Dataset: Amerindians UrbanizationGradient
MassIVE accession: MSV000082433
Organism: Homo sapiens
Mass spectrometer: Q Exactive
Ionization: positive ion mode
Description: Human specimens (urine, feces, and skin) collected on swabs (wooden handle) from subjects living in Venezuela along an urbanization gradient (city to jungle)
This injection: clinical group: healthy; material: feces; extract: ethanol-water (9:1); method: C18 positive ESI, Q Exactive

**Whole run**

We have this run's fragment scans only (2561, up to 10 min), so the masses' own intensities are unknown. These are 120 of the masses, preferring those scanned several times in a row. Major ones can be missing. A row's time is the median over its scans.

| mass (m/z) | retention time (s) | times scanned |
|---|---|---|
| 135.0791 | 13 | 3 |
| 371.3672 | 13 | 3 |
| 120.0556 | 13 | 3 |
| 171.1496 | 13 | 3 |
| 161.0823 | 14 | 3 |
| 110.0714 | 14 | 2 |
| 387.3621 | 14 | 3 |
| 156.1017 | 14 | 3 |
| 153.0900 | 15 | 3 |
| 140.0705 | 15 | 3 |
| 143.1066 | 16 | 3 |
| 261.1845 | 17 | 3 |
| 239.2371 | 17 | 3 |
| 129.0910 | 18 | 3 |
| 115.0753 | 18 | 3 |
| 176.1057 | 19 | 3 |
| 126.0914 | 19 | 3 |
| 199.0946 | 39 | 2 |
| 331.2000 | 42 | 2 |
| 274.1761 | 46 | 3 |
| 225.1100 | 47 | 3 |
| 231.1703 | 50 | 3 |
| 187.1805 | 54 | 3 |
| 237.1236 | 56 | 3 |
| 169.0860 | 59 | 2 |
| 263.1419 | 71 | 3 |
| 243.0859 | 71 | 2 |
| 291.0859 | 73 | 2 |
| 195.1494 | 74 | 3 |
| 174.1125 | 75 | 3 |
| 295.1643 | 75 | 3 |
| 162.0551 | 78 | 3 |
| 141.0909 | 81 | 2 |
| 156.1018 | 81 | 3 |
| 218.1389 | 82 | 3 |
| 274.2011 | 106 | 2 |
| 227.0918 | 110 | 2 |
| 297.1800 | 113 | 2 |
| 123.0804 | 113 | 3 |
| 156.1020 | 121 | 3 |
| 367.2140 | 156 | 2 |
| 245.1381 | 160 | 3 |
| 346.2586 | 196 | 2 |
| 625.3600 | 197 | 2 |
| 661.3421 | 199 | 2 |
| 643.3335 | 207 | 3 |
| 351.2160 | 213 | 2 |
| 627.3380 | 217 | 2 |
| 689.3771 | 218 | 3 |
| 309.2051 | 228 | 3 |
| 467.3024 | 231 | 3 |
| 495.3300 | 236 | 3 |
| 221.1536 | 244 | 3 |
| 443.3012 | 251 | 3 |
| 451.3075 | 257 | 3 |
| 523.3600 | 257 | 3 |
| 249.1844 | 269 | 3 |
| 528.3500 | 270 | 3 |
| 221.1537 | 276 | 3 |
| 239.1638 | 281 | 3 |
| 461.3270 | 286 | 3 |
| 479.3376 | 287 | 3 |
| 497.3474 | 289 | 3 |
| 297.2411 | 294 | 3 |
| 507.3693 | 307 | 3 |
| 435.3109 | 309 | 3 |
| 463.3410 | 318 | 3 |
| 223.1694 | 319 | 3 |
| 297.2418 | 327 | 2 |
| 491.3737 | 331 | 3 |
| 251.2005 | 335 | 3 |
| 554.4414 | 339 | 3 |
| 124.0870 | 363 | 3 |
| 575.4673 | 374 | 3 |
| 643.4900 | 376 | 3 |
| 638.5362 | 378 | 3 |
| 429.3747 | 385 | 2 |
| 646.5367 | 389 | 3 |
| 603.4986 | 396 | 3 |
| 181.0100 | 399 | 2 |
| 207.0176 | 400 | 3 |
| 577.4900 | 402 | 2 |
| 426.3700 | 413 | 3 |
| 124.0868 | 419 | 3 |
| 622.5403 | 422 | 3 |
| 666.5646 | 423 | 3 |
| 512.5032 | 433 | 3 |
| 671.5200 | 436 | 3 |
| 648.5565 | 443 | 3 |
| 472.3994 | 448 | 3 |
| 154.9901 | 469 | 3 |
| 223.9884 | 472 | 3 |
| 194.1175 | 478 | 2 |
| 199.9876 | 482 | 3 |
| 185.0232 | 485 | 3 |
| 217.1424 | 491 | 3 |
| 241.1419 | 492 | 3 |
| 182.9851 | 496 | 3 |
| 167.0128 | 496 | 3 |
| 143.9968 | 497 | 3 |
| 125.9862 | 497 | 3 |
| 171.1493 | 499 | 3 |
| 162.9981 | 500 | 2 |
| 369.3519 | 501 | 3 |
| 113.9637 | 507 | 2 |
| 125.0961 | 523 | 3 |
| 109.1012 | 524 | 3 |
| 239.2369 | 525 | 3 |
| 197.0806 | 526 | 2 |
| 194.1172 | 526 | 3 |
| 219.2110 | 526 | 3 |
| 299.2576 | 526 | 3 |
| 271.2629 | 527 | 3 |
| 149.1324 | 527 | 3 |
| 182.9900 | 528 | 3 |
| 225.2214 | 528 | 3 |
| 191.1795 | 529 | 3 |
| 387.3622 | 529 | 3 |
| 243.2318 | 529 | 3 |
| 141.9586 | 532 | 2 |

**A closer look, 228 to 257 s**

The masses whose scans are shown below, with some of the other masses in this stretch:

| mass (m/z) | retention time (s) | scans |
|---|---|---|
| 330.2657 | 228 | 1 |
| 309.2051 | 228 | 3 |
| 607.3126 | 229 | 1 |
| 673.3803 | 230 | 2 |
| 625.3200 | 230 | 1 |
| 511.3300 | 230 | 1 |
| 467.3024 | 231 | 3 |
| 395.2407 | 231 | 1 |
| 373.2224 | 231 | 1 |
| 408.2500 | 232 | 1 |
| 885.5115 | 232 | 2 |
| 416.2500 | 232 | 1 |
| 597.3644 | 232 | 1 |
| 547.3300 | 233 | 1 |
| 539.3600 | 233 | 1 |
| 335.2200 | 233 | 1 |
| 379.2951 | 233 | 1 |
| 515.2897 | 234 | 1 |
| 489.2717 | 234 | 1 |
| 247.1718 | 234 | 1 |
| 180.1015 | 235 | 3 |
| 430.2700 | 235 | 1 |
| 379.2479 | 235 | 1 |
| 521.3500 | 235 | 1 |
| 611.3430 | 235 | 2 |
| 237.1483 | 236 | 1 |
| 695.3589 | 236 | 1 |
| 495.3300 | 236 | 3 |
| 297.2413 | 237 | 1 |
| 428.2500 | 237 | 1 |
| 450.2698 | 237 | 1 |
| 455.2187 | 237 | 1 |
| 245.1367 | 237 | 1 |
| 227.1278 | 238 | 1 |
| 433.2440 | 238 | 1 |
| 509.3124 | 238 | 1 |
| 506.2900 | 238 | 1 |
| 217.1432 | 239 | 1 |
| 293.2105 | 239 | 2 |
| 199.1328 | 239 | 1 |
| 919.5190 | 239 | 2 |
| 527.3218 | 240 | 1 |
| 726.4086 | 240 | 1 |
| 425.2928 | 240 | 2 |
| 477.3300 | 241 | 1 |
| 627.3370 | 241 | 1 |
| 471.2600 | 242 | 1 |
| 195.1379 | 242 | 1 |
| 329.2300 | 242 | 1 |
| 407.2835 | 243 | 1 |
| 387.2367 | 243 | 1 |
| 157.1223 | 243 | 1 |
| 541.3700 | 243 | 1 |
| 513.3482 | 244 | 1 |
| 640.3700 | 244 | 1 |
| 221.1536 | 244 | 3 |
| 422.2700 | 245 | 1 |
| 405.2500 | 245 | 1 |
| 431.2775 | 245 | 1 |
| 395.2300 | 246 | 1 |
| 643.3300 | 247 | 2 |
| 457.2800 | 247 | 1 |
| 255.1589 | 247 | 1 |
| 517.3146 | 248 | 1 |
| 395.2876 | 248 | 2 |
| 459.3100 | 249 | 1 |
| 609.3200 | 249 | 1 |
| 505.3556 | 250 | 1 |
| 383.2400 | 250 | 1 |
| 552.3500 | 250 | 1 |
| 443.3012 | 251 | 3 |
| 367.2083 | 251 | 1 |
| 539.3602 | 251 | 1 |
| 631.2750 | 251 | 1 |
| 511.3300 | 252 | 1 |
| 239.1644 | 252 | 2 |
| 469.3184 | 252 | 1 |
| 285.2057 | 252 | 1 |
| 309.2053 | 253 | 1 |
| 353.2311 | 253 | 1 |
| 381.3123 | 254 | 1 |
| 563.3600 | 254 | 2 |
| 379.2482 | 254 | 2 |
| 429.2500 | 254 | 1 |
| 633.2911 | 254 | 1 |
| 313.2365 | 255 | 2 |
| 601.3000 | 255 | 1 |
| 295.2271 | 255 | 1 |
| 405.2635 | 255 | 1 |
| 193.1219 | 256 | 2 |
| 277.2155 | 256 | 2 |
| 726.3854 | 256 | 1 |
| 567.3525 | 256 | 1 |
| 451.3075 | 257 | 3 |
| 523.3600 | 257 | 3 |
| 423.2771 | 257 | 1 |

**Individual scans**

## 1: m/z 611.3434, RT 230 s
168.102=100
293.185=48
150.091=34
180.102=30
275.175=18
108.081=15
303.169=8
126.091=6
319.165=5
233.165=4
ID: Ion formula probably C33H47N4O7+. Confidence 0.85. Class: Tetrapyrroles and derivatives.

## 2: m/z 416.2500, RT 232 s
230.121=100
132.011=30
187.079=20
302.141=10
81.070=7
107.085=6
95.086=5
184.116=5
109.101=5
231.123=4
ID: Small ions: 107.085 C8H11+, 81.070 C6H9+. No confident formula. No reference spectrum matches.

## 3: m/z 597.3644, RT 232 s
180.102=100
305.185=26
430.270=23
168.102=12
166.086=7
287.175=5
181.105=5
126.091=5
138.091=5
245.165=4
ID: [M+H]+ of C33H48N4O6; best candidate, uncertain: Stercobilinogen, CCC1C(=O)NC(Cc2[nH]c(Cc3[nH]c(CC4NC(=O)C(C)C4CC)c(C)c3CCC(=O)O)c(CCC(=O)O)c2C)C1C. Confidence 0.60. Class: Tetrapyrroles and derivatives.
Possible structures for C33H48N4O6 [M+H]+ (probability):
Stercobilinogen, CCC1C(=O)NC(Cc2[nH]c(Cc3[nH]c(CC4NC(=O)C(C)C4CC)c(C)c3CCC(=O)O)c(CCC(=O)O)c2C)C1C 0.60
something else 0.40

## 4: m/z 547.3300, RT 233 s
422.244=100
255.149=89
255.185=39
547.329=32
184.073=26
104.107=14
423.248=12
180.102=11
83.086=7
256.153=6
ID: Small ions: 104.107 C5H14NO+, 83.086 C6H11+. No confident formula. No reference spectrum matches.

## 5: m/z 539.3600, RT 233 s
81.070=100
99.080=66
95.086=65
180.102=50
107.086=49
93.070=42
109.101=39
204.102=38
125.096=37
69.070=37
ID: Small ions: 109.101 C8H13+, 107.086 C8H11+, 95.086 C7H11+, 93.070 C7H9+, 81.070 C6H9+. No confident formula. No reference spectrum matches.

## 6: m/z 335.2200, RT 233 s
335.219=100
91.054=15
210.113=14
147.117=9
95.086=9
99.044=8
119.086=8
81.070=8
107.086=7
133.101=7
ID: Small ions: 147.117 C11H15+, 119.086 C9H11+, 95.086 C7H11+, 91.054 C7H7+, 81.070 C6H9+. No confident formula. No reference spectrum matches.

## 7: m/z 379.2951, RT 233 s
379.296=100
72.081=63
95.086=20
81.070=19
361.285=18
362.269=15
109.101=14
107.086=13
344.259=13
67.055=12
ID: Likely formula C22H38N2O3 ([M+H]+, ion C22H39N2O3+). Confidence 0.78.

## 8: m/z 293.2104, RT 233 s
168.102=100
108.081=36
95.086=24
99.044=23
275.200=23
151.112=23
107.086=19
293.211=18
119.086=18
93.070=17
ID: Losses from the precursor: H2O to 275.200. The ion is C18H29O3+. Confidence 0.97.

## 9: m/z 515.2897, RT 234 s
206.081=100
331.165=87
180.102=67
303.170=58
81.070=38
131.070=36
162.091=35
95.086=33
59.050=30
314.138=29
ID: Small ions: 95.086 C7H11+, 81.070 C6H9+, 59.050 C3H7O+. Candidate ion formulas, none certain: C32H39N2O4+, score 0.12. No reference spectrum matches.

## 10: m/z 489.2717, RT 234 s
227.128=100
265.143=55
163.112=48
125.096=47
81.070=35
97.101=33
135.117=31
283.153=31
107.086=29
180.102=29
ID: The ion is C24H41O10+. Confidence 0.98.

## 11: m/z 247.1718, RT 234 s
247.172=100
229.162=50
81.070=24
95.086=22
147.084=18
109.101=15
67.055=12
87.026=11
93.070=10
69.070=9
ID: Losses from the precursor: H2O to 229.162. Small ions: 69.070 C5H9+. Candidate ion formulas, none certain: C13H27O2S+, score 0.83. If right, neutral C13H26O2S, [M+H]+. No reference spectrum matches.

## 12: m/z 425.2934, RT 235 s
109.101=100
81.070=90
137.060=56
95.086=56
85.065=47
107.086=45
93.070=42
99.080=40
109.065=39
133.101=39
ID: Small ions: 109.101 C8H13+, 107.086 C8H11+, 95.086 C7H11+, 93.070 C7H9+, 81.070 C6H9+. No confident formula. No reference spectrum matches.

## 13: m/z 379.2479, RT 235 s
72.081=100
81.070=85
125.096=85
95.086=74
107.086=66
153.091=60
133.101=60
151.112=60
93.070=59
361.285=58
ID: Likely formula C22H34O5 ([M+H]+, ion C22H35O5+). Confidence 0.81.

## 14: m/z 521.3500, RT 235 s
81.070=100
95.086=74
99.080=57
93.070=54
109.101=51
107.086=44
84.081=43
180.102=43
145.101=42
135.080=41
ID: Small ions: 109.101 C8H13+, 107.086 C8H11+, 95.086 C7H11+, 93.070 C7H9+, 81.070 C6H9+. No confident formula. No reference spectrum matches.

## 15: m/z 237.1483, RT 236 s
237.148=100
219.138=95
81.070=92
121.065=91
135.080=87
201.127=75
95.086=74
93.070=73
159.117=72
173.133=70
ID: The ion is C14H21O3+. Confidence 1.00.

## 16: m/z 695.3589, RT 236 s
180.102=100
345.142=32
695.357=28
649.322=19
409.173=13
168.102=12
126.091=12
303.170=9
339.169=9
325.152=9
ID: Candidate ion formulas, none certain: C31H55N2O15+, score 0.12. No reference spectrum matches.

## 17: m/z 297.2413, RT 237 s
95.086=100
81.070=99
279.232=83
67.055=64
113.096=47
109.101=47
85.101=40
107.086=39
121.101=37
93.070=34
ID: The ion is C18H33O3+. Confidence 1.00.

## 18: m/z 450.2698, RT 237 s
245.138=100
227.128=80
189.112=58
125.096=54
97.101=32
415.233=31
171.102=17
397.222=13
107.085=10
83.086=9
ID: Ion formula probably C21H40NO9+.

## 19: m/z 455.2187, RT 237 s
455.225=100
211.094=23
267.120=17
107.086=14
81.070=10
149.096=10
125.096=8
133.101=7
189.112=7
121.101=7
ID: Small ions: 107.086 C8H11+, 81.070 C6H9+. Candidate ion formulas, none certain: C21H37NaO7P+, score 0.16. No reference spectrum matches.

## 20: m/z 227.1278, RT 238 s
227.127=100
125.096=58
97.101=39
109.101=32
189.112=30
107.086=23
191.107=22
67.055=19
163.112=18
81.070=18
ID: Losses from the precursor: 2 H2O to 191.107, CH2O2 + H2O to 163.112, C6H10O4 to 81.070. The ion is C12H19O4+. A better scan would help confirm this. Confidence 0.97.

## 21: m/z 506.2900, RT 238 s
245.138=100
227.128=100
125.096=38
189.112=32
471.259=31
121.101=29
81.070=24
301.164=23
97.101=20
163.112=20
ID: Small ions: 97.101 C7H13+, 81.070 C6H9+. Candidate ion formulas, none certain: C28H44NO5S+, score 0.22. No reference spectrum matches.

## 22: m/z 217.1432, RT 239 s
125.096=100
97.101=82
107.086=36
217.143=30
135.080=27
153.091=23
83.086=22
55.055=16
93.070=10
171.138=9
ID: [M+H]+ of C11H20O4; best candidate, uncertain: azelaic acid monoethyl ester, CCOC(=O)CCCCCCCC(=O)O. Confidence 0.55.
Possible structures for C11H20O4 [M+H]+ (probability):
azelaic acid monoethyl ester, CCOC(=O)CCCCCCCC(=O)O 0.55
Undecanedioic acid, O=C(O)CCCCCCCCCC(=O)O 0.03
something else 0.42

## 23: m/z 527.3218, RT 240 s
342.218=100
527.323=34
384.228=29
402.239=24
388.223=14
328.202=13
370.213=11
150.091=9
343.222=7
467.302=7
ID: Ion formula probably C28H47O9+. This ion alone may not settle the call. Much of the strong signal is not assigned to this ion.

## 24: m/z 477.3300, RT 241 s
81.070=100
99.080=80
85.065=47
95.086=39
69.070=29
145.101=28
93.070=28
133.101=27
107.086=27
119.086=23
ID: Small ions: 145.101 C11H13+, 95.086 C7H11+, 93.070 C7H9+, 81.070 C6H9+, 69.070 C5H9+. Candidate ion formulas, none certain: C27H45N2O5+, score 0.09. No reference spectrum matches.

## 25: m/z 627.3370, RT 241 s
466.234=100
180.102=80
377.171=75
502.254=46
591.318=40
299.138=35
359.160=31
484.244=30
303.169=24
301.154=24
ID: Likely formula C33H46N4O8 ([M+H]+, ion C33H47N4O8+). Confidence 0.90. Class: Tetrapyrroles and derivatives.

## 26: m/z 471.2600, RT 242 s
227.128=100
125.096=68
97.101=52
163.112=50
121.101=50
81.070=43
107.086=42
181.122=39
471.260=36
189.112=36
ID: Ion formula probably C24H39O9+. Confidence 0.88.

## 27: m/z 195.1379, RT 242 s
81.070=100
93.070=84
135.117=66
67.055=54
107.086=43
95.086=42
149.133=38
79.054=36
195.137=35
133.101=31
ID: The ion is C12H19O2+. Confidence 1.00.

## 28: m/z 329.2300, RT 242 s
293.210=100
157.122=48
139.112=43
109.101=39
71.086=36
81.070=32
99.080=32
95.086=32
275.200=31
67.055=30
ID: Losses from the precursor: 2 H2O to 293.210, 3 H2O to 275.200. Likely formula C18H32O5 ([M+H]+, ion C18H33O5+). Confidence 0.83.

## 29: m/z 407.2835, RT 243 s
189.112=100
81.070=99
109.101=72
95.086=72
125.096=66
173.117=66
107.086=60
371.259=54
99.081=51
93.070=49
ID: Small ions: 109.101 C8H13+, 107.086 C8H11+, 95.086 C7H11+, 93.070 C7H9+, 81.070 C6H9+. Candidate ion formulas, none certain: C21H43O5S+, score 0.18. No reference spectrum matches.

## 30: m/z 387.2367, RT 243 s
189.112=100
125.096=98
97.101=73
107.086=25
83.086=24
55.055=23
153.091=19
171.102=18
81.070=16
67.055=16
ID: The ion is C20H35O7+. Confidence 1.00.

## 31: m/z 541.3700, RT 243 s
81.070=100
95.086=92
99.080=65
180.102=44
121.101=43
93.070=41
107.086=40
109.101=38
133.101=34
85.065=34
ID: Small ions: 109.101 C8H13+, 107.086 C8H11+, 95.086 C7H11+, 93.070 C7H9+, 81.070 C6H9+. Candidate ion formulas, none certain: C34H53O3S+, score 0.14; C30H53O8+, score 0.10. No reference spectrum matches.

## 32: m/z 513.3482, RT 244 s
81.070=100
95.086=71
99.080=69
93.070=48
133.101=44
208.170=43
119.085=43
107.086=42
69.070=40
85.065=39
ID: Small ions: 119.085 C9H11+, 107.086 C8H11+, 95.086 C7H11+, 93.070 C7H9+, 81.070 C6H9+. No confident formula. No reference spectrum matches.

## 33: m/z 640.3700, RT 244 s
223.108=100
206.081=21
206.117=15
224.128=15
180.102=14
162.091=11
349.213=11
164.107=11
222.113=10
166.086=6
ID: Ion formula probably C33H54NO11+. A better scan would help confirm this. Much of the strong signal is not assigned to this ion.

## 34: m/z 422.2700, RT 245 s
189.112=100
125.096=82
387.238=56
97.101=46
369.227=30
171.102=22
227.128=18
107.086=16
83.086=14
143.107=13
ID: Small ions: 107.086 C8H11+, 97.101 C7H13+, 83.086 C6H11+. No confident formula. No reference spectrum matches.

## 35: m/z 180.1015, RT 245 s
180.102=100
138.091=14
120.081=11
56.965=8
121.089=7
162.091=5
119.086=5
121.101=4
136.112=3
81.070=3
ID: The ion is C10H14NO2+. Confidence 0.99.

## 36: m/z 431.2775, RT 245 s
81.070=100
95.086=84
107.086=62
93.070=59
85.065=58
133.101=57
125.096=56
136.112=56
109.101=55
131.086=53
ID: Ion formula probably C26H39O5+. Confidence 0.55.

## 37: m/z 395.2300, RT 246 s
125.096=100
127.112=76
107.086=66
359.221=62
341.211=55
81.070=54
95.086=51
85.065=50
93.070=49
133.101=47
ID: Small ions: 107.086 C8H11+, 95.086 C7H11+, 93.070 C7H9+, 81.070 C6H9+. Candidate ion formulas, none certain: C18H35O9+, score 0.09. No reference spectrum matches.

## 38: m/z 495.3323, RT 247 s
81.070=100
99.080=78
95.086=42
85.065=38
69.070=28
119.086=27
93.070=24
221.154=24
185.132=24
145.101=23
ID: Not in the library, but it fragments like a known compound (CC(CC(O)C(C)(O)C1CCC2(O)C3=CC(=O)C4CC(O)C(O)CC4(C)C3CCC12C)C(C)(O)CO) offset by -15.9949 = -O. (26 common, 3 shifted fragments) So [M+H]+ of C28H46O7. The scaffold is a hypothesis.

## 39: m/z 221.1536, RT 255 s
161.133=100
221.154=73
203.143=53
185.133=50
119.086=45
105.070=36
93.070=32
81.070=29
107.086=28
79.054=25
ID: The ion is C14H21O2+. Confidence 1.00.

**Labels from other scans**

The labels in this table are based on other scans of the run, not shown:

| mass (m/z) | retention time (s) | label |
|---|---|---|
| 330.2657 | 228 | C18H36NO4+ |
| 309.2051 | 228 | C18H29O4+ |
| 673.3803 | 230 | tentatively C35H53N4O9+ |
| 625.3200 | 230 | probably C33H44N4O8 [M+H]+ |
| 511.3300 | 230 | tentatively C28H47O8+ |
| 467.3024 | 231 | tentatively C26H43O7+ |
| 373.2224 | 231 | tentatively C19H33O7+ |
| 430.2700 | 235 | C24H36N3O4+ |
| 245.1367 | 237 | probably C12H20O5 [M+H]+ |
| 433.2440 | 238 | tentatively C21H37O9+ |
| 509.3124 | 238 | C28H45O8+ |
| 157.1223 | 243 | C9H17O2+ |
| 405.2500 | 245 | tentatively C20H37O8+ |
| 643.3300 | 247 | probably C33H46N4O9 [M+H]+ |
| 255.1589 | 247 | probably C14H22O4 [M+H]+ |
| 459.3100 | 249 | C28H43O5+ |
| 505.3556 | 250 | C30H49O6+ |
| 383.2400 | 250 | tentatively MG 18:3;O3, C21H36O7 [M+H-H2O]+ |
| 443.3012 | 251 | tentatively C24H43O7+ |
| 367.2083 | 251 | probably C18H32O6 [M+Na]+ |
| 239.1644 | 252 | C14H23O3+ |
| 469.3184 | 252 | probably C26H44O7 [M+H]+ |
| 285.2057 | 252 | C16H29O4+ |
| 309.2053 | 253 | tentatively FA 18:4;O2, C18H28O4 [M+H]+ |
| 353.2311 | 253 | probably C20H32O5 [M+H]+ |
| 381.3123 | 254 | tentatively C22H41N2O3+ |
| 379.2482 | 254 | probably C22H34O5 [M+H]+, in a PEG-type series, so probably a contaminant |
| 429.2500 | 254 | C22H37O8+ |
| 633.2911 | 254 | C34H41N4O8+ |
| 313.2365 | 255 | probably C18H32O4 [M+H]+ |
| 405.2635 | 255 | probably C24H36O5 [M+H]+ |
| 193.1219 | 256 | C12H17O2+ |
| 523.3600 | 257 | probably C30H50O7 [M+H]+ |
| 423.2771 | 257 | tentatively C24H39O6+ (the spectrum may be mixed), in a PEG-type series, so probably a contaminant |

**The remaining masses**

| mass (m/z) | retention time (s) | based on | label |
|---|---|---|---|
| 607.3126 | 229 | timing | probably [M+H-H2O]+ of the molecule that gives 625.3200 (C33H44N4O8) |
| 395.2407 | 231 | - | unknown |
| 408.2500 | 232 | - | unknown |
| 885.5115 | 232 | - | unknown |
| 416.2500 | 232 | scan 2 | unknown |
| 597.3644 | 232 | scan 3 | tentatively Stercobilinogen, C33H48N4O6 [M+H]+ |
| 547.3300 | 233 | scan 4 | unknown |
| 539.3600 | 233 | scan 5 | unknown |
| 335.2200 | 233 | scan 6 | unknown |
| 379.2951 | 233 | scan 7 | probably C22H38N2O3 [M+H]+ |
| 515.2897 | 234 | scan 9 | unknown |
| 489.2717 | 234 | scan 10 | C24H41O10+ |
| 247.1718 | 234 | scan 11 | unknown |
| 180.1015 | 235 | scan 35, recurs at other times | C10H14NO2+ (perhaps background, or a peak's tail) |
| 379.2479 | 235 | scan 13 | probably C22H34O5 [M+H]+ |
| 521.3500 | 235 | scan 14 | unknown |
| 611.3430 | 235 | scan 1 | tentatively C33H47N4O7+ |
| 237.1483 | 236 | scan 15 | C14H21O3+ |
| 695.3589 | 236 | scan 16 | unknown |
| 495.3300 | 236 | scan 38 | probably C28H46O7 [M+H]+ |
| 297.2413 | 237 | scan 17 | C18H33O3+ |
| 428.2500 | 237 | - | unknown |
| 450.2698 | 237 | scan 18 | tentatively C21H40NO9+ |
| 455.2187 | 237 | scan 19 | unknown |
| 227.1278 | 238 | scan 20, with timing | probably [M+H-H2O]+ of the molecule that gives 245.1367 (C12H20O5) |
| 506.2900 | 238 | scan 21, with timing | probably [2M+NH4]+ of the molecule that gives 245.1367 (C12H20O5) |
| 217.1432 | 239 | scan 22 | tentatively azelaic acid monoethyl ester, C11H20O4 [M+H]+ |
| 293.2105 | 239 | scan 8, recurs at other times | C18H29O3+ (perhaps background, or a peak's tail) |
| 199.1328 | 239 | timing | probably [M+H-H2O]+ of the molecule that gives 217.1432 (tentatively azelaic acid monoethyl ester) |
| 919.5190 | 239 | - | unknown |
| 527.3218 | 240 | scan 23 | tentatively C28H47O9+ (the spectrum may be mixed) |
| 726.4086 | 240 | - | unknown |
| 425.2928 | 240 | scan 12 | unknown |
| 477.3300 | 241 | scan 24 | unknown |
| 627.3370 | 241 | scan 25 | probably C33H46N4O8 [M+H]+ |
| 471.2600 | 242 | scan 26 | tentatively C24H39O9+ |
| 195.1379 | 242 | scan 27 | C12H19O2+ |
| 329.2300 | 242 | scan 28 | probably C18H32O5 [M+H]+ |
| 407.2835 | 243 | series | likely a PEG-type polymer or detergent, one of a series 44.026 Da apart in neutral mass |
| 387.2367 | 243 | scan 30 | C20H35O7+ |
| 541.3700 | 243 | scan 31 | unknown |
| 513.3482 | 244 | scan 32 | unknown |
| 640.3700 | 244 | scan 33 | tentatively C33H54NO11+ (the spectrum may be mixed) |
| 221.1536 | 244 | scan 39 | C14H21O2+ |
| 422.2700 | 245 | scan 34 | unknown |
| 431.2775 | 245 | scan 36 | tentatively C26H39O5+ |
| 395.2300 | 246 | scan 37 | unknown |
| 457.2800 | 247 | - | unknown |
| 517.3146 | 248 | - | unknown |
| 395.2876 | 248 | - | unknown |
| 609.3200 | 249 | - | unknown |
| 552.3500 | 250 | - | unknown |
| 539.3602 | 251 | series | likely a PEG-type polymer or detergent, one of a series 44.026 Da apart in neutral mass |
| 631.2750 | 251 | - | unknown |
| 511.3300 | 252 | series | likely a PEG-type polymer or detergent, one of a series 44.026 Da apart in neutral mass |
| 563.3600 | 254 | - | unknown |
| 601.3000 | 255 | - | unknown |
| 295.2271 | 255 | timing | probably [M+H-H2O]+ of the molecule that gives 313.2365 (C18H32O4) |
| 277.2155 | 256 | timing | probably [M+H-2H2O]+ of the molecule that gives 313.2365 (C18H32O4) |
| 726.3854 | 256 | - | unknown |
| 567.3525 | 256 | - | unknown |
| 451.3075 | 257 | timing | probably [M+H-H2O]+ of the molecule that gives 469.3184 (C26H44O7) |

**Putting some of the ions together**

- At 230 s, 2 masses probably come from one molecule, C33H44N4O8: 625.3200 [M+H]+ and 607.3126 [M+H-H2O]+.
- At 237 s, 3 masses probably come from one molecule, C12H20O5: 245.1367 [M+H]+, 227.1278 [M+H-H2O]+ and 506.2900 [2M+NH4]+.
- At 239 s, 2 masses probably come from one molecule, tentatively azelaic acid monoethyl ester (C11H20O4): 217.1432 [M+H]+ and 199.1328 [M+H-H2O]+.
- At 252 s, 2 masses probably come from one molecule, C26H44O7: 469.3184 [M+H]+ and 451.3075 [M+H-H2O]+.
- At 255 s, 3 masses probably come from one molecule, C18H32O4: 313.2365 [M+H]+, 295.2271 [M+H-H2O]+ and 277.2155 [M+H-2H2O]+.